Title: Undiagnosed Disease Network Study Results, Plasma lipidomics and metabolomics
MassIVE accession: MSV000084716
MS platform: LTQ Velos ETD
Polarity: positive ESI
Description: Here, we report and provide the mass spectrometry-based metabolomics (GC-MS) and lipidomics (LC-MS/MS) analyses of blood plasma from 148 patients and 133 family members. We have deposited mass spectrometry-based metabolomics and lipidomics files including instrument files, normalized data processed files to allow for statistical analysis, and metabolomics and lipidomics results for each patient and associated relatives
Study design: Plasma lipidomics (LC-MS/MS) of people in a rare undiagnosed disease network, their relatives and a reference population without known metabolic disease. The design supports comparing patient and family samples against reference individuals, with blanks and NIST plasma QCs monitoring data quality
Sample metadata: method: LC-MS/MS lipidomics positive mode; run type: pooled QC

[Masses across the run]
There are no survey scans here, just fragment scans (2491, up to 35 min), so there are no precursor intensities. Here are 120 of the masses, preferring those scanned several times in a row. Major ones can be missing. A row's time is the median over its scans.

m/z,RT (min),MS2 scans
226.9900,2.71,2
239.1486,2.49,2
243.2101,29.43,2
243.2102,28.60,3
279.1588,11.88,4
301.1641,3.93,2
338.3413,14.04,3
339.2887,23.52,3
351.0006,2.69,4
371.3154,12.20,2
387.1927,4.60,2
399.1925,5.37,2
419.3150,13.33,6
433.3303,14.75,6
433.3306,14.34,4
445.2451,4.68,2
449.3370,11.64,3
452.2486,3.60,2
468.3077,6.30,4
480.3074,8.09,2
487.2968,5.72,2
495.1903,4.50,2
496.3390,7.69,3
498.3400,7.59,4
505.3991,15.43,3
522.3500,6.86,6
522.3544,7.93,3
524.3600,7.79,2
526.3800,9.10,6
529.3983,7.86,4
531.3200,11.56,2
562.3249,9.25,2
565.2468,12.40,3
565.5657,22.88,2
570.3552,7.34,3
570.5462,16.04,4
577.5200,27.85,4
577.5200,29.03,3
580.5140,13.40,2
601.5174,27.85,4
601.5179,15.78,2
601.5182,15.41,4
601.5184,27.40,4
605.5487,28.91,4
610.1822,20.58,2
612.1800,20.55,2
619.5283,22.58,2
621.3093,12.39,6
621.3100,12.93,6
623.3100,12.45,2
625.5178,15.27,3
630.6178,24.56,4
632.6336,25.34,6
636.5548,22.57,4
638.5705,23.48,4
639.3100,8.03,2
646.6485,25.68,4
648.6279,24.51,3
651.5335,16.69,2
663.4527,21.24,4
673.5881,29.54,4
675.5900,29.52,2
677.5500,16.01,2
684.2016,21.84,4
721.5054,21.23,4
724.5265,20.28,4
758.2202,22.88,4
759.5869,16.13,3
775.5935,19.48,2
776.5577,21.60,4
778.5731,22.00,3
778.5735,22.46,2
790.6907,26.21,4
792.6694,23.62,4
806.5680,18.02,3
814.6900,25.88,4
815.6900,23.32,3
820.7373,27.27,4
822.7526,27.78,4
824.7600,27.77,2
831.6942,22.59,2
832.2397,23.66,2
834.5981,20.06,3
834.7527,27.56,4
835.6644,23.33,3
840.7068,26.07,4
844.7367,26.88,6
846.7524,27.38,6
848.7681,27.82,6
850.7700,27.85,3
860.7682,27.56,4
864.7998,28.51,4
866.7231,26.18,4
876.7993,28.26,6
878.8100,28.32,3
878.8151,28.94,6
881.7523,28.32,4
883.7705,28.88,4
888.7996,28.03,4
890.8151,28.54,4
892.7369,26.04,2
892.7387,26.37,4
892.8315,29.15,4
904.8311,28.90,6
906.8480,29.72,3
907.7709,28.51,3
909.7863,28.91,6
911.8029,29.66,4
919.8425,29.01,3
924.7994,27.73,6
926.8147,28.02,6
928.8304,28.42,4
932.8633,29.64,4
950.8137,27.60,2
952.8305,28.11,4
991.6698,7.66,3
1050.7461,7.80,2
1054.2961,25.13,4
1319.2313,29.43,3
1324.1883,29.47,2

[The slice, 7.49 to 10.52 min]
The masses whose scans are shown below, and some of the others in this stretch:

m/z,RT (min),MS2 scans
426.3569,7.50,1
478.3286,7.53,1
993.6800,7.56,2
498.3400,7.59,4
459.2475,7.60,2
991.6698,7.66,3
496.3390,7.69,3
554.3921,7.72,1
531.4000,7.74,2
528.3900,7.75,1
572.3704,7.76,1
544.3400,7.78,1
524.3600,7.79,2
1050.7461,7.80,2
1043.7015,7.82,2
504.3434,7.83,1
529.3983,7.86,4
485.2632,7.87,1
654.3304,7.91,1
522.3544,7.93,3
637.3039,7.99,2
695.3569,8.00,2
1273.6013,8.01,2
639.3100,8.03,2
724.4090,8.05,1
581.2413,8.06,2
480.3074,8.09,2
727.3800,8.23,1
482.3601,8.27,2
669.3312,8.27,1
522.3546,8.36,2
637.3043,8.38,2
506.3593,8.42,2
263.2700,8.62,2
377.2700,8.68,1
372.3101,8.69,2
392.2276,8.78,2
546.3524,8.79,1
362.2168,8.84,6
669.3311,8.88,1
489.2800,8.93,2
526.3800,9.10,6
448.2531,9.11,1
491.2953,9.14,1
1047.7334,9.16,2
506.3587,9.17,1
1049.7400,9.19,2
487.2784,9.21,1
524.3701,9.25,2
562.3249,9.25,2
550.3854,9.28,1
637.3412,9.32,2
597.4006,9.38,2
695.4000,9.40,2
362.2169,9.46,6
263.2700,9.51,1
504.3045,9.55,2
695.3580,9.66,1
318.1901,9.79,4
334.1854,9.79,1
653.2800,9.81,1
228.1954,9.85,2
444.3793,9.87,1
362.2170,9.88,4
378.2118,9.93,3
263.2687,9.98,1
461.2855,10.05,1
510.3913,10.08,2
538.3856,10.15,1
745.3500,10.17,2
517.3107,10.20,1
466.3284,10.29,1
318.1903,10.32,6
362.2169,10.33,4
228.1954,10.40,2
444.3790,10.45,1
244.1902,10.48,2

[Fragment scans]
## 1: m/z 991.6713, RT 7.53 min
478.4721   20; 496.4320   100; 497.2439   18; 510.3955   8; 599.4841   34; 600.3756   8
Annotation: The ion is C48H101N2O14P2+. This scan alone may not settle the call. (p = 0.96)

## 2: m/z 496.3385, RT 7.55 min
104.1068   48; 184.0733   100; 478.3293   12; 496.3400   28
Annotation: Fragments are those of a lysophosphatidylcholine. Mass fits LPC 16:0, C24H50NO7P, as [M+H]+. The spectrum gives chain length, not branching or attachment site.
Peak formulas, by exact mass: 104.1068 C5H14NO+; 184.0733 C5H15NO4P+; 478.3293 C24H49NO6P+; 496.3400 precursor

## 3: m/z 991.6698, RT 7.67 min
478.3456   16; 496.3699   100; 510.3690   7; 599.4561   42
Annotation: Elutes with scan 2, and the two masses fit one molecule, C24H50NO7P, as [M+H]+ there and [2M+H]+ here. The ion is then C48H101N2O14P2+.
Peak formulas, by exact mass: 510.3690 C29H53NO4P+; 599.4561 C31H69O6P2+

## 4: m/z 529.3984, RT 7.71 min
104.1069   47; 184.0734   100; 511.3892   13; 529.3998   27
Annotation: Mass differences fit H2O to 511.3892. Tentative formulas, best first: C32H53N2O4+ 0.83. If right, neutral C32H52N2O4, [M+H]+. If C32H53N2O4+: peaks explained: 511.3892 C32H51N2O3+, 104.1069 C5H14NO+. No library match.

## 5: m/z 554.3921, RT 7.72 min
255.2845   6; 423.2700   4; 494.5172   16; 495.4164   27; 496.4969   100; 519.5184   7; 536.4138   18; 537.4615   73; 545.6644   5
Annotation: Best ion formula, uncertain: C26H57N3O7P+. This scan alone may not settle the call.

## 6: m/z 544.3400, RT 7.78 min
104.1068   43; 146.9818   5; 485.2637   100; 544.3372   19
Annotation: Best ion formula, uncertain: C28H51NO7P+.

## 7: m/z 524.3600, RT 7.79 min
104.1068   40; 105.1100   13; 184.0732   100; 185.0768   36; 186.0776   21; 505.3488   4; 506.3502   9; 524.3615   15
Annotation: Best ion formula, uncertain: C26H53NO7P+. The selected precursor is its M+2 isotope peak. (p = 0.74)

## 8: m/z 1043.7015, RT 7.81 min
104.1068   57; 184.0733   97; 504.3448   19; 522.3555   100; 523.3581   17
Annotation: The ion is C52H105N2O14P2+. (p = 0.99). Likely class: Glycerophospholipids.
Peak formulas, by exact mass: 104.1068 C5H14NO+; 184.0733 C5H15NO4P+; 504.3448 C26H51NO6P+

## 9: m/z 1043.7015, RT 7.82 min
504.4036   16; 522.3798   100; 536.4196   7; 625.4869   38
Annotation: Best ion formula, uncertain: C52H105N2O14P2+. This scan alone may not settle the call. Some main peaks are unassigned, so the spectrum may be mixed.

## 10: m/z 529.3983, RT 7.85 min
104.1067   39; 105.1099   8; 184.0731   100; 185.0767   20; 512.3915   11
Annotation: By mass alone: 104.1067 C5H14NO+. Tentative formulas, best first: C32H53N2O4+ 0.63; C25H58N2O7P+ 0.14. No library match.

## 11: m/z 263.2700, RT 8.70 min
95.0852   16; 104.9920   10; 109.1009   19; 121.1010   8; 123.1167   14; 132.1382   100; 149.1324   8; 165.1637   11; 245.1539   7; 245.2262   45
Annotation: Possibly a dimer of the ion at 132.1382. By mass alone: 132.1382 C7H18NO+. No confident formula. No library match.

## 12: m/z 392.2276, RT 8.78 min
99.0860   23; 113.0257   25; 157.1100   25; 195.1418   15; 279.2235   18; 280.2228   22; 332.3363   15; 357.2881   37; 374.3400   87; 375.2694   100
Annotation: Best ion formula, uncertain: C18H34NO8+. This scan alone may not settle the call.

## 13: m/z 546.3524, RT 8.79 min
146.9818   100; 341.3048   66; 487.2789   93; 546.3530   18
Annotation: Probably LPC 18:0, C26H54NO7P, as [M+Na]+. (p = 0.74).
Peak formulas, by exact mass: 146.9818 C2H5NaO4P+; 341.3048 C21H41O3+; 487.2789 C23H45NaO7P+; 546.3530 precursor

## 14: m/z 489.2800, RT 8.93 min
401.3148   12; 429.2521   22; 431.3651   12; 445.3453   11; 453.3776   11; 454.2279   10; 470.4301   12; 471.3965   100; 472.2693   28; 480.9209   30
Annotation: Best ion formula, uncertain: C26H42NaO7+. This scan alone may not settle the call. Some main peaks are unassigned, so the spectrum may be mixed.

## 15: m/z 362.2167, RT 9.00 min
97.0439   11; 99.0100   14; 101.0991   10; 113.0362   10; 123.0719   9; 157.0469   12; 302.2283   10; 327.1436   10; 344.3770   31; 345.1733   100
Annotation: The ion is C17H32NO7+. This scan alone may not settle the call.

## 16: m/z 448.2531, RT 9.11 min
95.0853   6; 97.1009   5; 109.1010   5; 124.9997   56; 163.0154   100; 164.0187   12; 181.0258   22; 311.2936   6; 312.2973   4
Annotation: By mass alone: 109.1010 C8H13+, 95.0853 C7H11+. No confident formula. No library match.

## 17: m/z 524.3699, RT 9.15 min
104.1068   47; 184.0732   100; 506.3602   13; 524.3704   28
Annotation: Fragments are those of a lysophosphatidylcholine. Mass fits LPC 18:0, C26H54NO7P, as [M+H]+. The spectrum gives chain length, not branching or attachment site.
Peak formulas, by exact mass: 104.1068 C5H14NO+; 184.0732 C5H15NO4P+; 506.3602 C26H53NO6P+; 524.3704 precursor

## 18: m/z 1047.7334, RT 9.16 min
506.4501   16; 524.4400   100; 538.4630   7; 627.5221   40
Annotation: The ion is C52H109N2O14P2+. This scan alone may not settle the call. Some main peaks are unassigned, so the spectrum may be mixed.

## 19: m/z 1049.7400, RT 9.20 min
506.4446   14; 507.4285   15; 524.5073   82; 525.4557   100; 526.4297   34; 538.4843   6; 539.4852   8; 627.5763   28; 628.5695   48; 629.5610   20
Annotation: The ion is C52H109N2O14P2+. The selected precursor is its M+2 isotope peak.

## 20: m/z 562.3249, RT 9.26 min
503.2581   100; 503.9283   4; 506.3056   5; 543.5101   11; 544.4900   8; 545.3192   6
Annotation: Comes out with scan 17, and together they fit one molecule, C26H54NO7P, as [M+H]+ there and [M+K]+ here. That would make the ion C26H54KNO7P+.

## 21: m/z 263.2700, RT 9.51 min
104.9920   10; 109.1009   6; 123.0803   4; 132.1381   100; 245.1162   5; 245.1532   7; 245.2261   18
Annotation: Best ion formula, uncertain: C14H35N2O2+. (p = 0.74).
Peak formulas, by exact mass: 109.1009 C8H13+; 132.1381 C7H18NO+

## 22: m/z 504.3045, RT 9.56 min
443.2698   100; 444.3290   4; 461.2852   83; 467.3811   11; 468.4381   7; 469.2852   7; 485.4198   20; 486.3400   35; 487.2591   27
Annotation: The ion is C23H48NNaO7P+. This scan alone may not settle the call.

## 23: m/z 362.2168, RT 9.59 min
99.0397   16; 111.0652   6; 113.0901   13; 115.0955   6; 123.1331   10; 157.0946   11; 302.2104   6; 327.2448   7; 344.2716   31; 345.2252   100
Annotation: The ion is C17H32NO7+. This scan alone may not settle the call.

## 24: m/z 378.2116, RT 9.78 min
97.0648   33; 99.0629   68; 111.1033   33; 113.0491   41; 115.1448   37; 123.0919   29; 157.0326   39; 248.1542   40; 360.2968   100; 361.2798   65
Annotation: By mass alone: 123.0919 C7H11N2+, 97.0648 C6H9O+. No confident formula. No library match.

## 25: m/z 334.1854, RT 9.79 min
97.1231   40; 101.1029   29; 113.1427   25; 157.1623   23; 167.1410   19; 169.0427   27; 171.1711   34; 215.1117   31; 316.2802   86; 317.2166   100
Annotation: The ion is C15H28NO7+. This scan alone may not settle the call. Some main peaks are unassigned, so the spectrum may be mixed.

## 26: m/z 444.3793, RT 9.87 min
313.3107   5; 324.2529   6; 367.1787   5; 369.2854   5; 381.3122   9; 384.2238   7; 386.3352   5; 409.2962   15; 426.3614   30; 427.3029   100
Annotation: Reads as siloxane background ion. This scan alone may not settle the call. (p = 0.93)

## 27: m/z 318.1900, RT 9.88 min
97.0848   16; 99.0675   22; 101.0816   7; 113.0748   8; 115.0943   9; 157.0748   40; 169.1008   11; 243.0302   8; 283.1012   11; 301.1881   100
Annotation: The ion is C15H28NO6+. This scan alone may not settle the call. (p = 0.97).
Peak formulas, by exact mass: 169.1008 C13H13+

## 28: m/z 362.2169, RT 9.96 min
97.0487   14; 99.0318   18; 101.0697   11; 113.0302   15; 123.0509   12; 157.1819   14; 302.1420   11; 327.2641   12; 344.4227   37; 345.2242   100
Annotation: The ion is C17H32NO7+. This scan alone may not settle the call.

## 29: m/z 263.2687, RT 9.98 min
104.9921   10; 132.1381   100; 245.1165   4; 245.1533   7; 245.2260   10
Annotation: Best ion formula, uncertain: C14H35N2O2+. (p = 0.74).
Peak formulas, by exact mass: 132.1381 C7H18NO+

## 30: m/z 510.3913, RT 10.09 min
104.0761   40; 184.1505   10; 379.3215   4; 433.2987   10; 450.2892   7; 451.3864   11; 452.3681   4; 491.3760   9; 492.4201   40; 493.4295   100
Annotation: Best ion formula, uncertain: C26H57NO6P+.

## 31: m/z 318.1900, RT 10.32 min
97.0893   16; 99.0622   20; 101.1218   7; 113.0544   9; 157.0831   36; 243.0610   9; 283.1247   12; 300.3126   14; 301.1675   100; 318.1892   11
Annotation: The ion is C15H28NO6+. This scan alone may not settle the call.

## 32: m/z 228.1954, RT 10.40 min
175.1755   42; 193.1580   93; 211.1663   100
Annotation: The ion is C13H26NO2+. This scan alone may not settle the call.

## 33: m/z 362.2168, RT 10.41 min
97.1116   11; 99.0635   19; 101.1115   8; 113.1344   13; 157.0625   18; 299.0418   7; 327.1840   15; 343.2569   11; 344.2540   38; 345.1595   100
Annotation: The ion is C17H32NO7+. This scan alone may not settle the call.

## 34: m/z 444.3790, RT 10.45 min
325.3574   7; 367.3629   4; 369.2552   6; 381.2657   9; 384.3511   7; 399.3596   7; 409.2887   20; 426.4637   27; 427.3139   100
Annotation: Reads as siloxane background ion. This scan alone may not settle the call. (p = 0.93)

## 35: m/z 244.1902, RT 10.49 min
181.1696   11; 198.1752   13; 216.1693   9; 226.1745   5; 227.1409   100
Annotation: Best ion formula, uncertain: C13H26NO3+. This scan alone may not settle the call. Some main peaks are unassigned, so the spectrum may be mixed.

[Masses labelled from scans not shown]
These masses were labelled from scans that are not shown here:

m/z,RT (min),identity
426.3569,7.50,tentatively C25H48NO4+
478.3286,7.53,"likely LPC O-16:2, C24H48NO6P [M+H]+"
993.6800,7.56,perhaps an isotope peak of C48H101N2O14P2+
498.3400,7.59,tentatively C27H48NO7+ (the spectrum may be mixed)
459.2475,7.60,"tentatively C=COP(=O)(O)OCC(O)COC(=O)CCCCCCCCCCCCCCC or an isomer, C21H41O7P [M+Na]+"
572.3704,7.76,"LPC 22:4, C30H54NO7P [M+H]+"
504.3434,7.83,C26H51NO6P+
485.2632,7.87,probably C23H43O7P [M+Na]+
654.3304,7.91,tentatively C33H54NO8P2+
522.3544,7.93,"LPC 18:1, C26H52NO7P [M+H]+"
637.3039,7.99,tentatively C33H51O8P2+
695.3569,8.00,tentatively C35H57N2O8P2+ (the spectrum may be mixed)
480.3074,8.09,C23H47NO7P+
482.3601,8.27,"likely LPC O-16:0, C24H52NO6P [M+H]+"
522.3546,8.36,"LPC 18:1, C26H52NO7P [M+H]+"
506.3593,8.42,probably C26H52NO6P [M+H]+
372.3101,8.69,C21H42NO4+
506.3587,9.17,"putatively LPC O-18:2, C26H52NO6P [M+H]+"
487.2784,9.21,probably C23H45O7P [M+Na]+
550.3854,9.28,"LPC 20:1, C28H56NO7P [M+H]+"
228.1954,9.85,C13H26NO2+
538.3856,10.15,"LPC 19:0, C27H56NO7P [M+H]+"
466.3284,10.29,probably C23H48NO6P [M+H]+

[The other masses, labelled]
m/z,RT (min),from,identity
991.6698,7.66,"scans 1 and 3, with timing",probably [2M+H]+ of the molecule that gives 496.3390 (LPC 16:0)
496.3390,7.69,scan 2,"LPC 16:0, C24H50NO7P [M+H]+"
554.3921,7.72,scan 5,tentatively C26H57N3O7P+
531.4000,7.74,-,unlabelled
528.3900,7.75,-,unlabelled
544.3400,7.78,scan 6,tentatively C28H51NO7P+
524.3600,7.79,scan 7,perhaps an isotope peak of C26H53NO7P+
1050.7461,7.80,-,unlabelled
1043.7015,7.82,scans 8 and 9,C52H105N2O14P2+
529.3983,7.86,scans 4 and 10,unlabelled
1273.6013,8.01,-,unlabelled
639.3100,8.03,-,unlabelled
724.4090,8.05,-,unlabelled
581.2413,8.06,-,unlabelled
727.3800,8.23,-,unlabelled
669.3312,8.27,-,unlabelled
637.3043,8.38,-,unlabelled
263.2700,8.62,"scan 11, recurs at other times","unlabelled (perhaps background, or a peak's tail)"
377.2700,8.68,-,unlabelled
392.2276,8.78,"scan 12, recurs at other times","tentatively C18H34NO8+ (perhaps background, or a peak's tail)"
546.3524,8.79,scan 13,"likely LPC 18:0, C26H54NO7P [M+Na]+"
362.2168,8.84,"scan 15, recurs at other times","probably C17H32NO7+ (perhaps background, or a peak's tail)"
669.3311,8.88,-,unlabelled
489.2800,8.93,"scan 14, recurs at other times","tentatively C26H42NaO7+ (the spectrum may be mixed) (perhaps background, or a peak's tail)"
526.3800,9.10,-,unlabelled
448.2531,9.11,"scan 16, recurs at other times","unlabelled (perhaps background, or a peak's tail)"
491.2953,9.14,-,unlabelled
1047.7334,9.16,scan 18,probably C52H109N2O14P2+ (the spectrum may be mixed)
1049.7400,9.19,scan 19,perhaps an isotope peak of C52H109N2O14P2+
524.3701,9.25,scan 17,"LPC 18:0, C26H54NO7P [M+H]+"
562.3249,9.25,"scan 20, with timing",probably [M+K]+ of the molecule that gives 524.3701 (LPC 18:0)
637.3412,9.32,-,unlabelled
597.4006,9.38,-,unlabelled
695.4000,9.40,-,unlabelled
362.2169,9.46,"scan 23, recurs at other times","probably C17H32NO7+ (perhaps background, or a peak's tail)"
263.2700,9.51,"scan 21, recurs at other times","tentatively C14H35N2O2+ (perhaps background, or a peak's tail)"
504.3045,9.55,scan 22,probably C23H48NNaO7P+
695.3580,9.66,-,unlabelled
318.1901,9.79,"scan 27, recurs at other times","probably C15H28NO6+ (perhaps background, or a peak's tail)"
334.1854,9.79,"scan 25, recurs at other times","probably C15H28NO7+ (the spectrum may be mixed) (perhaps background, or a peak's tail)"
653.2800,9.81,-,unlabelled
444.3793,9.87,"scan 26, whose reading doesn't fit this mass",unlabelled
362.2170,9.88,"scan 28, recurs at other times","probably C17H32NO7+ (perhaps background, or a peak's tail)"
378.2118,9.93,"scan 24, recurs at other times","unlabelled (perhaps background, or a peak's tail)"
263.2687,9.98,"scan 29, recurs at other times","tentatively C14H35N2O2+ (perhaps background, or a peak's tail)"
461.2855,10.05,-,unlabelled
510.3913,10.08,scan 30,tentatively C26H57NO6P+
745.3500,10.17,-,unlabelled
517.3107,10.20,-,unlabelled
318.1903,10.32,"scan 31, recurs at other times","probably C15H28NO6+ (perhaps background, or a peak's tail)"
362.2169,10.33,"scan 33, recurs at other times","probably C17H32NO7+ (perhaps background, or a peak's tail)"
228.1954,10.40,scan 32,probably C13H26NO2+
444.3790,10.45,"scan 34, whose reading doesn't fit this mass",unlabelled
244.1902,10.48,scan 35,tentatively C13H26NO3+ (the spectrum may be mixed)

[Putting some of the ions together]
- At 7.69 min, 2 masses probably come from one molecule, LPC 16:0 (C24H50NO7P): 496.3390 [M+H]+ and 991.6698 [2M+H]+.
- At 9.25 min, 2 masses probably come from one molecule, LPC 18:0 (C26H54NO7P): 524.3701 [M+H]+ and 562.3249 [M+K]+.